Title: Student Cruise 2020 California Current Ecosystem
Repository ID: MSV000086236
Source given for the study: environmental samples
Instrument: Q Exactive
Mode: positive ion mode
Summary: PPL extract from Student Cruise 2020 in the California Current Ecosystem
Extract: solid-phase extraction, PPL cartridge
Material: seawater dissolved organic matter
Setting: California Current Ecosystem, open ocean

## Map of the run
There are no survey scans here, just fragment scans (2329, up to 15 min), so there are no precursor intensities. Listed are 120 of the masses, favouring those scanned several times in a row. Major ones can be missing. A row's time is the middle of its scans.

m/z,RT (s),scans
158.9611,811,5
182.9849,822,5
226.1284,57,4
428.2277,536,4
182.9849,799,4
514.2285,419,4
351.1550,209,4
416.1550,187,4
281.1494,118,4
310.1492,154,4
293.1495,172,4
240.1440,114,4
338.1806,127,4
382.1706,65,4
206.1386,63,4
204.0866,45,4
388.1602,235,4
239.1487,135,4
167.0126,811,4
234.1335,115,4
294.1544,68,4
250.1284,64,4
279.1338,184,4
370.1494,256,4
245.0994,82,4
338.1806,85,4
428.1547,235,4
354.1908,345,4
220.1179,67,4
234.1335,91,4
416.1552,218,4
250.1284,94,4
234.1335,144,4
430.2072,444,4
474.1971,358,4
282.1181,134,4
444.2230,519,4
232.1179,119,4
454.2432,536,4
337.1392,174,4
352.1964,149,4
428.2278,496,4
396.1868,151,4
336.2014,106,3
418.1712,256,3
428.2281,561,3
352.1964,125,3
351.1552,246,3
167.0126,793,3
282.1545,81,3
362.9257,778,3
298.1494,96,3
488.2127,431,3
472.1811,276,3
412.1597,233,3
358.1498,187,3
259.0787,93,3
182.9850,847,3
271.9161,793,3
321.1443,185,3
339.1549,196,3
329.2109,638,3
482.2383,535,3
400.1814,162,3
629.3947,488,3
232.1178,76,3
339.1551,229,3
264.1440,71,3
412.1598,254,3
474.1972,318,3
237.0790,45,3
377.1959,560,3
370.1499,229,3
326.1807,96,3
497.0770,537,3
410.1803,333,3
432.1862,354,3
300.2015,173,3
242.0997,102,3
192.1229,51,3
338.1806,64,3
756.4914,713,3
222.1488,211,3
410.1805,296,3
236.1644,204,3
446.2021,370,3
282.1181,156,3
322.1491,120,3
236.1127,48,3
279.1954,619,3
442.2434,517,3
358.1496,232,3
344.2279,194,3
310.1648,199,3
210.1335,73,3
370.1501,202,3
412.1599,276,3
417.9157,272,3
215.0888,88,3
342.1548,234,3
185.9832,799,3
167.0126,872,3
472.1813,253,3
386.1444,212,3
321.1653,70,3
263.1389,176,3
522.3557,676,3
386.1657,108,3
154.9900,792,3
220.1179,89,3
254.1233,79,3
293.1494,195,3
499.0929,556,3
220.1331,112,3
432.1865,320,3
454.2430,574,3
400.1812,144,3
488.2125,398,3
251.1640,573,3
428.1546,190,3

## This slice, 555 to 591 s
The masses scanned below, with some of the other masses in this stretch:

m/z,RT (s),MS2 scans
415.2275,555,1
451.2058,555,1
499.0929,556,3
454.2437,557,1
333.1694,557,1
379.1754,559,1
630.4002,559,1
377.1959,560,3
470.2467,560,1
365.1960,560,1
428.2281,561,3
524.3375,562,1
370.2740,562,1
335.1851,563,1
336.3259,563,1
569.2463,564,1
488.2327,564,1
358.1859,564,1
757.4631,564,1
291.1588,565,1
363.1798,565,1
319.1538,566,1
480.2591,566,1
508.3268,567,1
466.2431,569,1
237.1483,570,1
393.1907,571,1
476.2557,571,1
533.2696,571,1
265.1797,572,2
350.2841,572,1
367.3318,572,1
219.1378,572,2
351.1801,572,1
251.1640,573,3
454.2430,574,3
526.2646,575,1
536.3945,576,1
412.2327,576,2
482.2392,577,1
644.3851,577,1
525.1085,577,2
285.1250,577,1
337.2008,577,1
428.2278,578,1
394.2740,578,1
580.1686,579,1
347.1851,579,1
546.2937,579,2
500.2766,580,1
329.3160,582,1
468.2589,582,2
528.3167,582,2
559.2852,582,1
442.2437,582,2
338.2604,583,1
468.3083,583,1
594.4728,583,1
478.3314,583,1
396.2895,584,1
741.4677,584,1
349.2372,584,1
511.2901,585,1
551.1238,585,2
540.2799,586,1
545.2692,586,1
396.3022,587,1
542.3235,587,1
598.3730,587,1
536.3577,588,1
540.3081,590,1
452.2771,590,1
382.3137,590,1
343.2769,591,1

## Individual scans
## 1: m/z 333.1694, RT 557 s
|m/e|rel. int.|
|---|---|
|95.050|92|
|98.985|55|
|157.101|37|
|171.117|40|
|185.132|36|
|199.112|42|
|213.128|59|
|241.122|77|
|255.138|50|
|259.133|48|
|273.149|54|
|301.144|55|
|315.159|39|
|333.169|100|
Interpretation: Ion formula C19H25O5+; adduct and structure open. (p = 0.99).
Fragment ions: 333.169 C19H25O5+ (precursor); 315.159 C19H23O4+; 301.144 C18H21O4+; 273.149 C17H21O3+; 259.133 C16H19O3+; 255.138 C17H19O2+; 241.122 C16H17O2+; 213.128 C15H17O+; 199.112 C14H15O+; 185.132 C14H17+; 171.117 C13H15+; 157.101 C12H13+; 95.050 C6H7O+

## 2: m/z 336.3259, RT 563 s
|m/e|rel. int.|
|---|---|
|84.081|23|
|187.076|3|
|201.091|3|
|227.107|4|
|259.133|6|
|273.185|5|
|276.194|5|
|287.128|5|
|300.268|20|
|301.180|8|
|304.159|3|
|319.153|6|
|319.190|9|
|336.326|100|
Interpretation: Ion formula probably C22H42NO+.

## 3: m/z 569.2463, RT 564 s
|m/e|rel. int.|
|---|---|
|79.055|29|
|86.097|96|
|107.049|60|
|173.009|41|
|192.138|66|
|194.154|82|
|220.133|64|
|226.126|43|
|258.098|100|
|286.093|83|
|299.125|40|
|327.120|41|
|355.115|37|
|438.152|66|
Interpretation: Likely formula C26H40N4O6S2 ([M+H]+, ion C26H41N4O6S2+). (p = 0.79).
Fragment ions: 438.152 C20H28N3O4S2+; 355.115 C16H23N2O3S2+; 327.120 C15H23N2O2S2+; 286.093 C13H20NO2S2+; 226.126 C12H20NOS+; 220.133 C13H18NO2+; 194.154 C12H20NO+; 192.138 C12H18NO+; 107.049 C7H7O+; 86.097 C5H12N+; 79.055 C6H7+

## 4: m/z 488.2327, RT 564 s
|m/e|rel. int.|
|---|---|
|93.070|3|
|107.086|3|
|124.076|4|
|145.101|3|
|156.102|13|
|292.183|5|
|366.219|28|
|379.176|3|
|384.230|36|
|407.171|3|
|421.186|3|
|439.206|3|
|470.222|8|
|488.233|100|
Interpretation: Formula candidates: C23H40NO6P2+, score 0.71. Top candidate: [M+H]+ of C23H39NO6P2. Under C23H40NO6P2+: fragments: 470.222 C23H38NO5P2+, 366.219 C20H33NO3P+, 156.102 C8H14NO2+, 145.101 C11H13+, 124.076 C7H10NO+, 107.086 C8H11+, 93.070 C7H9+. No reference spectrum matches.

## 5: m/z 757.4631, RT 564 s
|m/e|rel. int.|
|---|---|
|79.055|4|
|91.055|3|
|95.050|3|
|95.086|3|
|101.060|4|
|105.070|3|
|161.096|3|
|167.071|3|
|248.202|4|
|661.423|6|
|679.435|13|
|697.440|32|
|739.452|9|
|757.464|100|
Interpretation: Likely formula C42H64N2O10 ([M+H]+, ion C42H65N2O10+).

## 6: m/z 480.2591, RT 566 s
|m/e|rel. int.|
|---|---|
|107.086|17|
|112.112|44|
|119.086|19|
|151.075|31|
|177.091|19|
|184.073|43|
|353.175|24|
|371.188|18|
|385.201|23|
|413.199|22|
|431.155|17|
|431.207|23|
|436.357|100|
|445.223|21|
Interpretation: Losses from the precursor: H2O + NH3 to 445.223. Small ions: 119.086 C9H11+, 112.112 C7H14N+, 107.086 C8H11+. No confident formula. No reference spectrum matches.

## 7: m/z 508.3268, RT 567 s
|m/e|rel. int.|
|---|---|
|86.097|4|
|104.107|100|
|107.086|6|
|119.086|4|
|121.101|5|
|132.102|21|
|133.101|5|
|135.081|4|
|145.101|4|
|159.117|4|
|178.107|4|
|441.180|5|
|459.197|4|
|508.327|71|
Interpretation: Ion formula probably C28H46NO7+. A better scan would help confirm this. (p = 0.78).
Fragment ions: 508.327 C28H46NO7+ (precursor); 178.107 C7H16NO4+; 133.101 C10H13+; 132.102 C6H14NO2+; 121.101 C9H13+; 119.086 C9H11+; 107.086 C8H11+; 104.107 C5H14NO+; 86.097 C5H12N+

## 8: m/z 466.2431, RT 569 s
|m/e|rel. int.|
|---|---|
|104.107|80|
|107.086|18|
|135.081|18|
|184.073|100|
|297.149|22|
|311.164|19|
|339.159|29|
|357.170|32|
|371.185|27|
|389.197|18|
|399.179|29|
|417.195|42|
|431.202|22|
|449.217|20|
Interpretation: Losses from the precursor: NH3 to 449.217. Small ions: 135.081 C9H11O+, 107.086 C8H11+, 104.107 C5H14NO+. Often a marker: 104.107 (choline); isomers are possible. No confident formula. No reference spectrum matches.

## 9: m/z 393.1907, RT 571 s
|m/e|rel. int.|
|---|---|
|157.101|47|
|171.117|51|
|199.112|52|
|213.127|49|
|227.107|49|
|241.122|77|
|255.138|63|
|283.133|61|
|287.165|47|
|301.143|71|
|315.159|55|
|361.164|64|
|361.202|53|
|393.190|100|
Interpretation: Likely formula C21H28O7 ([M+H]+, ion C21H29O7+). (p = 0.86).
Fragment ions: 393.190 C21H29O7+ (precursor); 315.159 C19H23O4+; 301.143 C18H21O4+; 287.165 C18H23O3+; 283.133 C18H19O3+; 255.138 C17H19O2+; 241.122 C16H17O2+; 227.107 C15H15O2+; 213.127 C15H17O+; 199.112 C14H15O+; 171.117 C13H15+; 157.101 C12H13+

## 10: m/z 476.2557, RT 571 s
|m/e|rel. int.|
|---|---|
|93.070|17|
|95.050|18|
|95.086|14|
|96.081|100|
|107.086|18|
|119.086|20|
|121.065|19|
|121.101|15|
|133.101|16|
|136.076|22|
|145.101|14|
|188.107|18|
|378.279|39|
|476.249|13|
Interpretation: Losses from the precursor: H3PO4 to 378.279. Small ions: 145.101 C11H13+, 136.076 C8H10NO+, 133.101 C10H13+, 121.101 C9H13+, 121.065 C8H9O+, 119.086 C9H11+, 107.086 C8H11+, 96.081 C6H10N+, 95.086 C7H11+, 95.050 C6H7O+, 93.070 C7H9+. Often a marker: 136.076 (tyrosine immonium); isomers are possible. Formula candidates: C26H39NO5P+, score 0.33. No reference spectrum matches.

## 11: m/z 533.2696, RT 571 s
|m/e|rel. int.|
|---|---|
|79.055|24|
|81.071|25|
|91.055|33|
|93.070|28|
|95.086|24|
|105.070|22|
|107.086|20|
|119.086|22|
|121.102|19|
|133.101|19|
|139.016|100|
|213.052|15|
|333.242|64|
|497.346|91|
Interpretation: Small ions: 133.101 C10H13+, 121.102 C9H13+, 119.086 C9H11+, 107.086 C8H11+, 105.070 C8H9+, 95.086 C7H11+, 93.070 C7H9+, 91.055 C7H7+, 81.071 C6H9+, 79.055 C6H7+. Often a marker: 91.055 (benzyl or tropylium); isomers are possible. No confident formula. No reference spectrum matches.

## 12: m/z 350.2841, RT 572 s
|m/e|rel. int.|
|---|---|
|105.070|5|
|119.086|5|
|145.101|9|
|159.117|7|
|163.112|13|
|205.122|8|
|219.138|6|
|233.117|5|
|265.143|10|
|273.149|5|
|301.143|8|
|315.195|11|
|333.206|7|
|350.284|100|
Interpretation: Small ions: 159.117 C12H15+, 145.101 C11H13+, 119.086 C9H11+, 105.070 C8H9+. No confident formula. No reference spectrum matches.

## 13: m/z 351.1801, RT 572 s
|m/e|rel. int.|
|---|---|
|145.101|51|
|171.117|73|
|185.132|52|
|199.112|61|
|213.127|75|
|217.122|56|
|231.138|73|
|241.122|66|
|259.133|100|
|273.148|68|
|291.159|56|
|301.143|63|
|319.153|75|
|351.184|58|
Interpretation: Likely formula C19H26O6 ([M+H]+, ion C19H27O6+). (p = 0.87).
Fragment ions: 351.184 C19H27O6+ (precursor); 291.159 C17H23O4+; 259.133 C16H19O3+; 241.122 C16H17O2+; 231.138 C15H19O2+; 217.122 C14H17O2+; 213.127 C15H17O+; 199.112 C14H15O+; 185.132 C14H17+; 171.117 C13H15+; 145.101 C11H13+

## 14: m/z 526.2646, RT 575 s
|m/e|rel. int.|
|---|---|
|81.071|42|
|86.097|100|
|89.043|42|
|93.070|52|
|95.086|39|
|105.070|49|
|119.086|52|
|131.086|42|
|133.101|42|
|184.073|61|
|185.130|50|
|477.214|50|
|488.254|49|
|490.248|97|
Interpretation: Small ions: 133.101 C10H13+, 131.086 C10H11+, 119.086 C9H11+, 105.070 C8H9+, 95.086 C7H11+, 93.070 C7H9+, 86.097 C5H12N+, 81.071 C6H9+. No confident formula. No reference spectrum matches.

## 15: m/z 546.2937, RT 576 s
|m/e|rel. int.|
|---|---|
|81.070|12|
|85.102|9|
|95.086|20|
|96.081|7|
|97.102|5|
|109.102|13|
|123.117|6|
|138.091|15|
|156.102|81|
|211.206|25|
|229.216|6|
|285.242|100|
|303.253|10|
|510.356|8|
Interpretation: Ion formula probably C23H48NO11S+. (p = 0.57).
Fragment ions: 303.253 C17H35O4+; 285.242 C17H33O3+; 229.216 C14H29O2+; 211.206 C14H27O+; 156.102 C8H14NO2+; 123.117 C9H15+; 109.102 C8H13+; 97.102 C7H13+; 95.086 C7H11+; 85.102 C6H13+; 81.070 C6H9+

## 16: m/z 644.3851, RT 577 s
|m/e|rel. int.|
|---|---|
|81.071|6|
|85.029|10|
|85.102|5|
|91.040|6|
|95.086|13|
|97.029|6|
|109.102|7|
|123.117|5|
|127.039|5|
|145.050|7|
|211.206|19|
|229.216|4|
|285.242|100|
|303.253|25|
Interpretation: Ion formula probably C29H58NO14+.
Fragment ions: 303.253 C17H35O4+; 285.242 C17H33O3+; 229.216 C14H29O2+; 211.206 C14H27O+; 145.050 C6H9O4+; 127.039 C6H7O3+; 123.117 C9H15+; 109.102 C8H13+; 97.029 C5H5O2+; 95.086 C7H11+; 91.040 C3H7O3+; 85.102 C6H13+; 85.029 C4H5O2+; 81.071 C6H9+

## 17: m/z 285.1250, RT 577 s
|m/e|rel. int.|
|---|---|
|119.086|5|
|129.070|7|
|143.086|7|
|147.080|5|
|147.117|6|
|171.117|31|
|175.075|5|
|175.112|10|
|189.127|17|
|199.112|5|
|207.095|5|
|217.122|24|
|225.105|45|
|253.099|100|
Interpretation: Ion formula probably C15H22ClO3+. (p = 0.64).
Fragment ions: 253.099 C14H18ClO2+; 225.105 C13H18ClO+; 217.122 C14H17O2+; 207.095 C13H16Cl+; 199.112 C14H15O+; 189.127 C13H17O+; 175.112 C12H15O+; 171.117 C13H15+; 147.117 C11H15+; 147.080 C10H11O+; 143.086 C11H11+; 129.070 C10H9+; 119.086 C9H11+

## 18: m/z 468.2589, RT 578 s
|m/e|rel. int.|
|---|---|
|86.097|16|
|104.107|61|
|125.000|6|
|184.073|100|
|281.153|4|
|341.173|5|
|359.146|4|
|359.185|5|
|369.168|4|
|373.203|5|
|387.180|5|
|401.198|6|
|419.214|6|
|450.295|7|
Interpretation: Small ions: 104.107 C5H14NO+, 86.097 C5H12N+. Often a marker: 104.107 (choline); isomers are possible. No confident formula. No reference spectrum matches.

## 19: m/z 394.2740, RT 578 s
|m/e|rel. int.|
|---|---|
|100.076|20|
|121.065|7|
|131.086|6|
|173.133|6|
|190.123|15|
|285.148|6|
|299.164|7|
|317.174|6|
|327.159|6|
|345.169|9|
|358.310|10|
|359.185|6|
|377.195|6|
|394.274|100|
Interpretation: Ion formula probably C26H36NO2+. Another ion of the same compound would help confirm this. (p = 0.56).
Fragment ions: 394.274 C26H36NO2+ (precursor); 190.123 C12H16NO+; 173.133 C13H17+; 131.086 C10H11+; 121.065 C8H9O+; 100.076 C5H10NO+

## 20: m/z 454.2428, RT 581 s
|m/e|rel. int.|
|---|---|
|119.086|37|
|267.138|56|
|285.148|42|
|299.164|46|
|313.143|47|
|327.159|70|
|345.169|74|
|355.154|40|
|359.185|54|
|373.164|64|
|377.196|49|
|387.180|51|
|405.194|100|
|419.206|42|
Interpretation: Ion formula C23H36NO8+; adduct and structure open. (p = 1.00).
Fragment ions: 377.196 C21H29O6+; 359.185 C21H27O5+; 345.169 C20H25O5+; 119.086 C9H11+

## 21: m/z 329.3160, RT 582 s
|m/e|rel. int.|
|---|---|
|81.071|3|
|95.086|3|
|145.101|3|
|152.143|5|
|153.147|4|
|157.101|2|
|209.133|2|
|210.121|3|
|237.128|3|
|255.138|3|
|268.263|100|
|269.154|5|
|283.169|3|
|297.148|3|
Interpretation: [M+H]+ of C19H40N2O2; a weak lead is N,N-dimethyl-3-(tetradecanoylamino)propan-1-amine oxide, CCCCCCCCCCCCCC(=O)NCCC[N+](C)(C)[O-] or something close to it. (p = 0.60).
Fragment ions: 268.263 C17H34NO+; 152.143 C10H18N+

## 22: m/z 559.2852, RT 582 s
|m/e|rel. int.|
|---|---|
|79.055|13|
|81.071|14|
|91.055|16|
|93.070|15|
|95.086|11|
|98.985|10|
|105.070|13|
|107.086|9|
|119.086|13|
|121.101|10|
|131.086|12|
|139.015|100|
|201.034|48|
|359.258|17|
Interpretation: Ion formula probably C28H48O7PS+. (p = 0.85).
Fragment ions: 139.015 C3H8O4P+; 131.086 C10H11+; 121.101 C9H13+; 119.086 C9H11+; 107.086 C8H11+; 105.070 C8H9+; 98.985 H4O4P+; 95.086 C7H11+; 93.070 C7H9+; 91.055 C7H7+; 81.071 C6H9+; 79.055 C6H7+

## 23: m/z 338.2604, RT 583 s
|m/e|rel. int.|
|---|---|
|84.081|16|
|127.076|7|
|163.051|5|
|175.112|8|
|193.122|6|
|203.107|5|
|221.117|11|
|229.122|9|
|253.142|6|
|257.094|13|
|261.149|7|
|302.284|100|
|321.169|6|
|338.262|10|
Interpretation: Losses from the precursor: HCl to 302.284. Small ions: 127.076 C7H11O2+, 84.081 C5H10N+. Often a marker: 84.081 (lysine or pipecolate immonium); isomers are possible. No confident formula. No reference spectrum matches.

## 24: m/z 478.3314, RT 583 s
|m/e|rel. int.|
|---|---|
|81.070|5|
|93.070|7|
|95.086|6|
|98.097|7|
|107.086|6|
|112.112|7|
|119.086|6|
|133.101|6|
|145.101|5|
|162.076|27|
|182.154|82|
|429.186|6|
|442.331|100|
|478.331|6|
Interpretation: Formula candidates: C31H44NO3+, score 0.72. Under C31H44NO3+: assigned product ions: 182.154 C11H20NO+, 145.101 C11H13+, 133.101 C10H13+, 119.086 C9H11+, 112.112 C7H14N+, 107.086 C8H11+, 98.097 C6H12N+, 95.086 C7H11+, 93.070 C7H9+, 81.070 C6H9+. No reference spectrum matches.

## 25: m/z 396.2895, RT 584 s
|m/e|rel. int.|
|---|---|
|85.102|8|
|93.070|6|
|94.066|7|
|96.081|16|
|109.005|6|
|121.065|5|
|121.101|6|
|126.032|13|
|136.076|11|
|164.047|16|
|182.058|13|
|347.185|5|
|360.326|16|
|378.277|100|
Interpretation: Ion formula C26H38NO2+; adduct and structure open. A better scan would help confirm this.

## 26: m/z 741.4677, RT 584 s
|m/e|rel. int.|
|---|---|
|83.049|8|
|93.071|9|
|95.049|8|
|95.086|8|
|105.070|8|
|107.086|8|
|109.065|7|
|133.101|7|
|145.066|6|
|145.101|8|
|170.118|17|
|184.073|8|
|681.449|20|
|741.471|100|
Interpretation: Losses from the precursor: C2H4O2 to 681.449. Small ions: 170.118 C9H16NO2+, 145.101 C11H13+, 133.101 C10H13+, 109.065 C7H9O+, 107.086 C8H11+, 105.070 C8H9+, 95.086 C7H11+, 95.049 C6H7O+, 93.071 C7H9+, 83.049 C5H7O+. Formula candidates: C42H65N2O9+, score 0.21. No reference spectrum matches.

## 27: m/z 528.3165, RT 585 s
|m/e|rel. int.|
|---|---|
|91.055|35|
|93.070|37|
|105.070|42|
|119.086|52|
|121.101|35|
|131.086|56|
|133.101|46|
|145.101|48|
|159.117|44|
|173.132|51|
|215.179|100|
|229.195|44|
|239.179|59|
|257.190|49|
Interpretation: Ion formula probably C27H46NO9+. (p = 0.60).
Fragment ions: 257.190 C18H25O+; 239.179 C18H23+; 229.195 C17H25+; 215.179 C16H23+; 173.132 C13H17+; 159.117 C12H15+; 145.101 C11H13+; 133.101 C10H13+; 131.086 C10H11+; 121.101 C9H13+; 119.086 C9H11+; 105.070 C8H9+; 93.070 C7H9+; 91.055 C7H7+

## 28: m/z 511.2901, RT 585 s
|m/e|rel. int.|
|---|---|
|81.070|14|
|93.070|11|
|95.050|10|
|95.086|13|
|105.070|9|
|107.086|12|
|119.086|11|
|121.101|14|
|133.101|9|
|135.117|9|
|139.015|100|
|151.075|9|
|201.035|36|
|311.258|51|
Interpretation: Ion formula probably C27H43O9+. Another ion of the same compound would help confirm this. (p = 0.82).
Fragment ions: 311.258 C19H35O3+; 151.075 C9H11O2+; 135.117 C10H15+; 133.101 C10H13+; 121.101 C9H13+; 119.086 C9H11+; 107.086 C8H11+; 105.070 C8H9+; 95.086 C7H11+; 95.050 C6H7O+; 93.070 C7H9+; 81.070 C6H9+

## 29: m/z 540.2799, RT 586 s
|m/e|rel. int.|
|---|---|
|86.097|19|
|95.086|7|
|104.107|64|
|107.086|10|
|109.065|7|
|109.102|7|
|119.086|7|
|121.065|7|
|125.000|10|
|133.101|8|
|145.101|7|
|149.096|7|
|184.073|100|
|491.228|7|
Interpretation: Formula candidates: C27H42NO10+, score 0.87. Under C27H42NO10+: assigned product ions: 491.228 C26H35O9+, 149.096 C10H13O+, 145.101 C11H13+, 133.101 C10H13+, 121.065 C8H9O+, 119.086 C9H11+, 109.102 C8H13+, 109.065 C7H9O+, 107.086 C8H11+, 95.086 C7H11+. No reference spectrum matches.

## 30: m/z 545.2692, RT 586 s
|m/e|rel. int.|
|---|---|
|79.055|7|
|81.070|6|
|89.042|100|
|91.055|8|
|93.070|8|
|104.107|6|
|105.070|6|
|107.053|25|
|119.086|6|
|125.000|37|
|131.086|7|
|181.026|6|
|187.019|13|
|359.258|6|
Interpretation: Small ions: 131.086 C10H11+, 119.086 C9H11+, 105.070 C8H9+, 104.107 C5H14NO+, 93.070 C7H9+, 91.055 C7H7+, 81.070 C6H9+, 79.055 C6H7+. Formula candidates: C27H46O7PS+, score 0.12. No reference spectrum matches.

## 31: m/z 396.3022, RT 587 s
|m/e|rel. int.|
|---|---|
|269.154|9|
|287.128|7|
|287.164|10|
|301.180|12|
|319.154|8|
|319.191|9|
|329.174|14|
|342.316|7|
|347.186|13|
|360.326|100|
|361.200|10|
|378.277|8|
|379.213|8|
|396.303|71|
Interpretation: Losses from the precursor: HCl to 360.326. No confident formula. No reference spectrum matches.

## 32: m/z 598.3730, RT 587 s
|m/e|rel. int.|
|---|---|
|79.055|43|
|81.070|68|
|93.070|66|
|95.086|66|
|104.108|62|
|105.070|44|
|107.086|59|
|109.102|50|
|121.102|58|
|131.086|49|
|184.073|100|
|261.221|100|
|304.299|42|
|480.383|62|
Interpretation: Formula candidates: C35H52NO7+, score 0.65. Under C35H52NO7+: peaks explained: 261.221 C18H29O+, 131.086 C10H11+, 121.102 C9H13+, 109.102 C8H13+, 107.086 C8H11+, 105.070 C8H9+, 104.108 C5H14NO+, 95.086 C7H11+, 93.070 C7H9+, 81.070 C6H9+, 79.055 C6H7+. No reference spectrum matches.

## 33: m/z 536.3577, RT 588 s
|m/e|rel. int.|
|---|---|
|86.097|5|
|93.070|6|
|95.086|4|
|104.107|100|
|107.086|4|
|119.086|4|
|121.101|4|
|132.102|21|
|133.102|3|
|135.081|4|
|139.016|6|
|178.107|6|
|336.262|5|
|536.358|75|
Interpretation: Likely LDGCC 20:5, CCC=CCC=CCC=CCC=CCC=CCCCC(=O)OCC(O)COC(OCC[N+](C)(C)C)C(=O)[O-] or a close isomer (C30H49NO7, [M+H]+). (p = 0.76).
Ranked candidates for C30H49NO7 [M+H]+: LDGCC 20:5, CCC=CCC=CCC=CCC=CCC=CCCCC(=O)OCC(O)COC(OCC[N+](C)(C)C)C(=O)[O-]: 23%; other: 77%
Fragment ions: 536.358 C30H50NO7+ (precursor); 178.107 C7H16NO4+; 132.102 C6H14NO2+; 121.101 C9H13+; 104.107 C5H14NO+; 93.070 C7H9+; 86.097 C5H12N+

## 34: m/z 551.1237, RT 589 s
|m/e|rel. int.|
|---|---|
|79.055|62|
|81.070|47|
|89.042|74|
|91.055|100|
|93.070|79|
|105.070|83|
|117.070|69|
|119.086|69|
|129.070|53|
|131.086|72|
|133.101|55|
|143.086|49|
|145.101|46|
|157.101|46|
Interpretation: Formula candidates: C21H27O17+, score 0.90; C34H19N2O6+, score 0.08. Under C21H27O17+: assigned product ions: 157.101 C12H13+, 145.101 C11H13+, 143.086 C11H11+, 133.101 C10H13+, 131.086 C10H11+, 129.070 C10H9+, 119.086 C9H11+, 117.070 C9H9+, 105.070 C8H9+, 93.070 C7H9+, 91.055 C7H7+, 81.070 C6H9+, 79.055 C6H7+. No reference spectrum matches.

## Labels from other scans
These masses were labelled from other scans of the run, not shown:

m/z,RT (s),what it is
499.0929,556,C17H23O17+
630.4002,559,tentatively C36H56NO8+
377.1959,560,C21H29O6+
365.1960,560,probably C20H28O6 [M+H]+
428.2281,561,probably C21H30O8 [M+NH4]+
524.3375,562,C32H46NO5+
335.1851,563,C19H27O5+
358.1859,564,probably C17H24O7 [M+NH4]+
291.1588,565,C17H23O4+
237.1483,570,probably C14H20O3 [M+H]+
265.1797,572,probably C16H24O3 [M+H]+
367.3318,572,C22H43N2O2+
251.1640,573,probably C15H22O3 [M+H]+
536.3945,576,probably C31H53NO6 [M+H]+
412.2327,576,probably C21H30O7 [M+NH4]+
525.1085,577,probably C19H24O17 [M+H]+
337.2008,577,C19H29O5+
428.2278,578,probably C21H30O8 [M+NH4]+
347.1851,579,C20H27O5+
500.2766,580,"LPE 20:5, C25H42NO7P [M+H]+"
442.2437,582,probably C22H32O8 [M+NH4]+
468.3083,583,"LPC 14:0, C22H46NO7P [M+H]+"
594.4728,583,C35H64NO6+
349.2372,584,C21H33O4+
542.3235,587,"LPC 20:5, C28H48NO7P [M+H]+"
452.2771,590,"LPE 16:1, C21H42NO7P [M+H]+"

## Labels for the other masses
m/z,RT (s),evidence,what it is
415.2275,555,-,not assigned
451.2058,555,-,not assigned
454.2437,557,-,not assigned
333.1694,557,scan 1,C19H25O5+
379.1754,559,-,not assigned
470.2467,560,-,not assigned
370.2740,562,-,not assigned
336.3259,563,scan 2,tentatively C22H42NO+
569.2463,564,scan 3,probably C26H40N4O6S2 [M+H]+
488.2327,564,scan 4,not assigned
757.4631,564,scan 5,probably C42H64N2O10 [M+H]+
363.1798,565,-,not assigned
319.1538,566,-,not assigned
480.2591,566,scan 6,not assigned
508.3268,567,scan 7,tentatively C28H46NO7+
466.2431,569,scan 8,not assigned
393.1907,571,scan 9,probably C21H28O7 [M+H]+
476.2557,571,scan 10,not assigned
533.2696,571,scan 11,not assigned
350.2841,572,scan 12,not assigned
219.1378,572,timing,probably [M+H-H2O]+ of the molecule that gives 237.1483 (C14H20O3)
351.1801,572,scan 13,probably C19H26O6 [M+H]+
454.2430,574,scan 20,C23H36NO8+
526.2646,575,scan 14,not assigned
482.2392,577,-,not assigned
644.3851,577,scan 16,tentatively C29H58NO14+
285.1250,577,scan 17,tentatively C15H22ClO3+
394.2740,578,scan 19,tentatively C26H36NO2+
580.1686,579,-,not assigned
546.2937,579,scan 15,tentatively C23H48NO11S+
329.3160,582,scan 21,"tentatively N,N-dimethyl-3-(tetradecanoylamino)propan-1-amine oxide or an isomer, C19H40N2O2 [M+H]+, usually a lab contaminant"
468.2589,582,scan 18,not assigned
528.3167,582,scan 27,tentatively C27H46NO9+
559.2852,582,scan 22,tentatively C28H48O7PS+
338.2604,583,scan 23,not assigned
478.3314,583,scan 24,not assigned
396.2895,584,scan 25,probably C26H38NO2+
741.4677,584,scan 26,not assigned
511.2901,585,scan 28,tentatively C27H43O9+
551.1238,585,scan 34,not assigned
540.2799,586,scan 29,not assigned
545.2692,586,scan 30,not assigned
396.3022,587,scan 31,not assigned
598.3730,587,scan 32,not assigned
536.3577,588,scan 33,"likely LDGCC 20:5 or an isomer, C30H49NO7 [M+H]+"
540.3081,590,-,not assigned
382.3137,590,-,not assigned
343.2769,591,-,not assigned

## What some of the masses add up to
- At 570 s, 2 masses probably come from one molecule, C14H20O3: 237.1483 [M+H]+ and 219.1378 [M+H-H2O]+.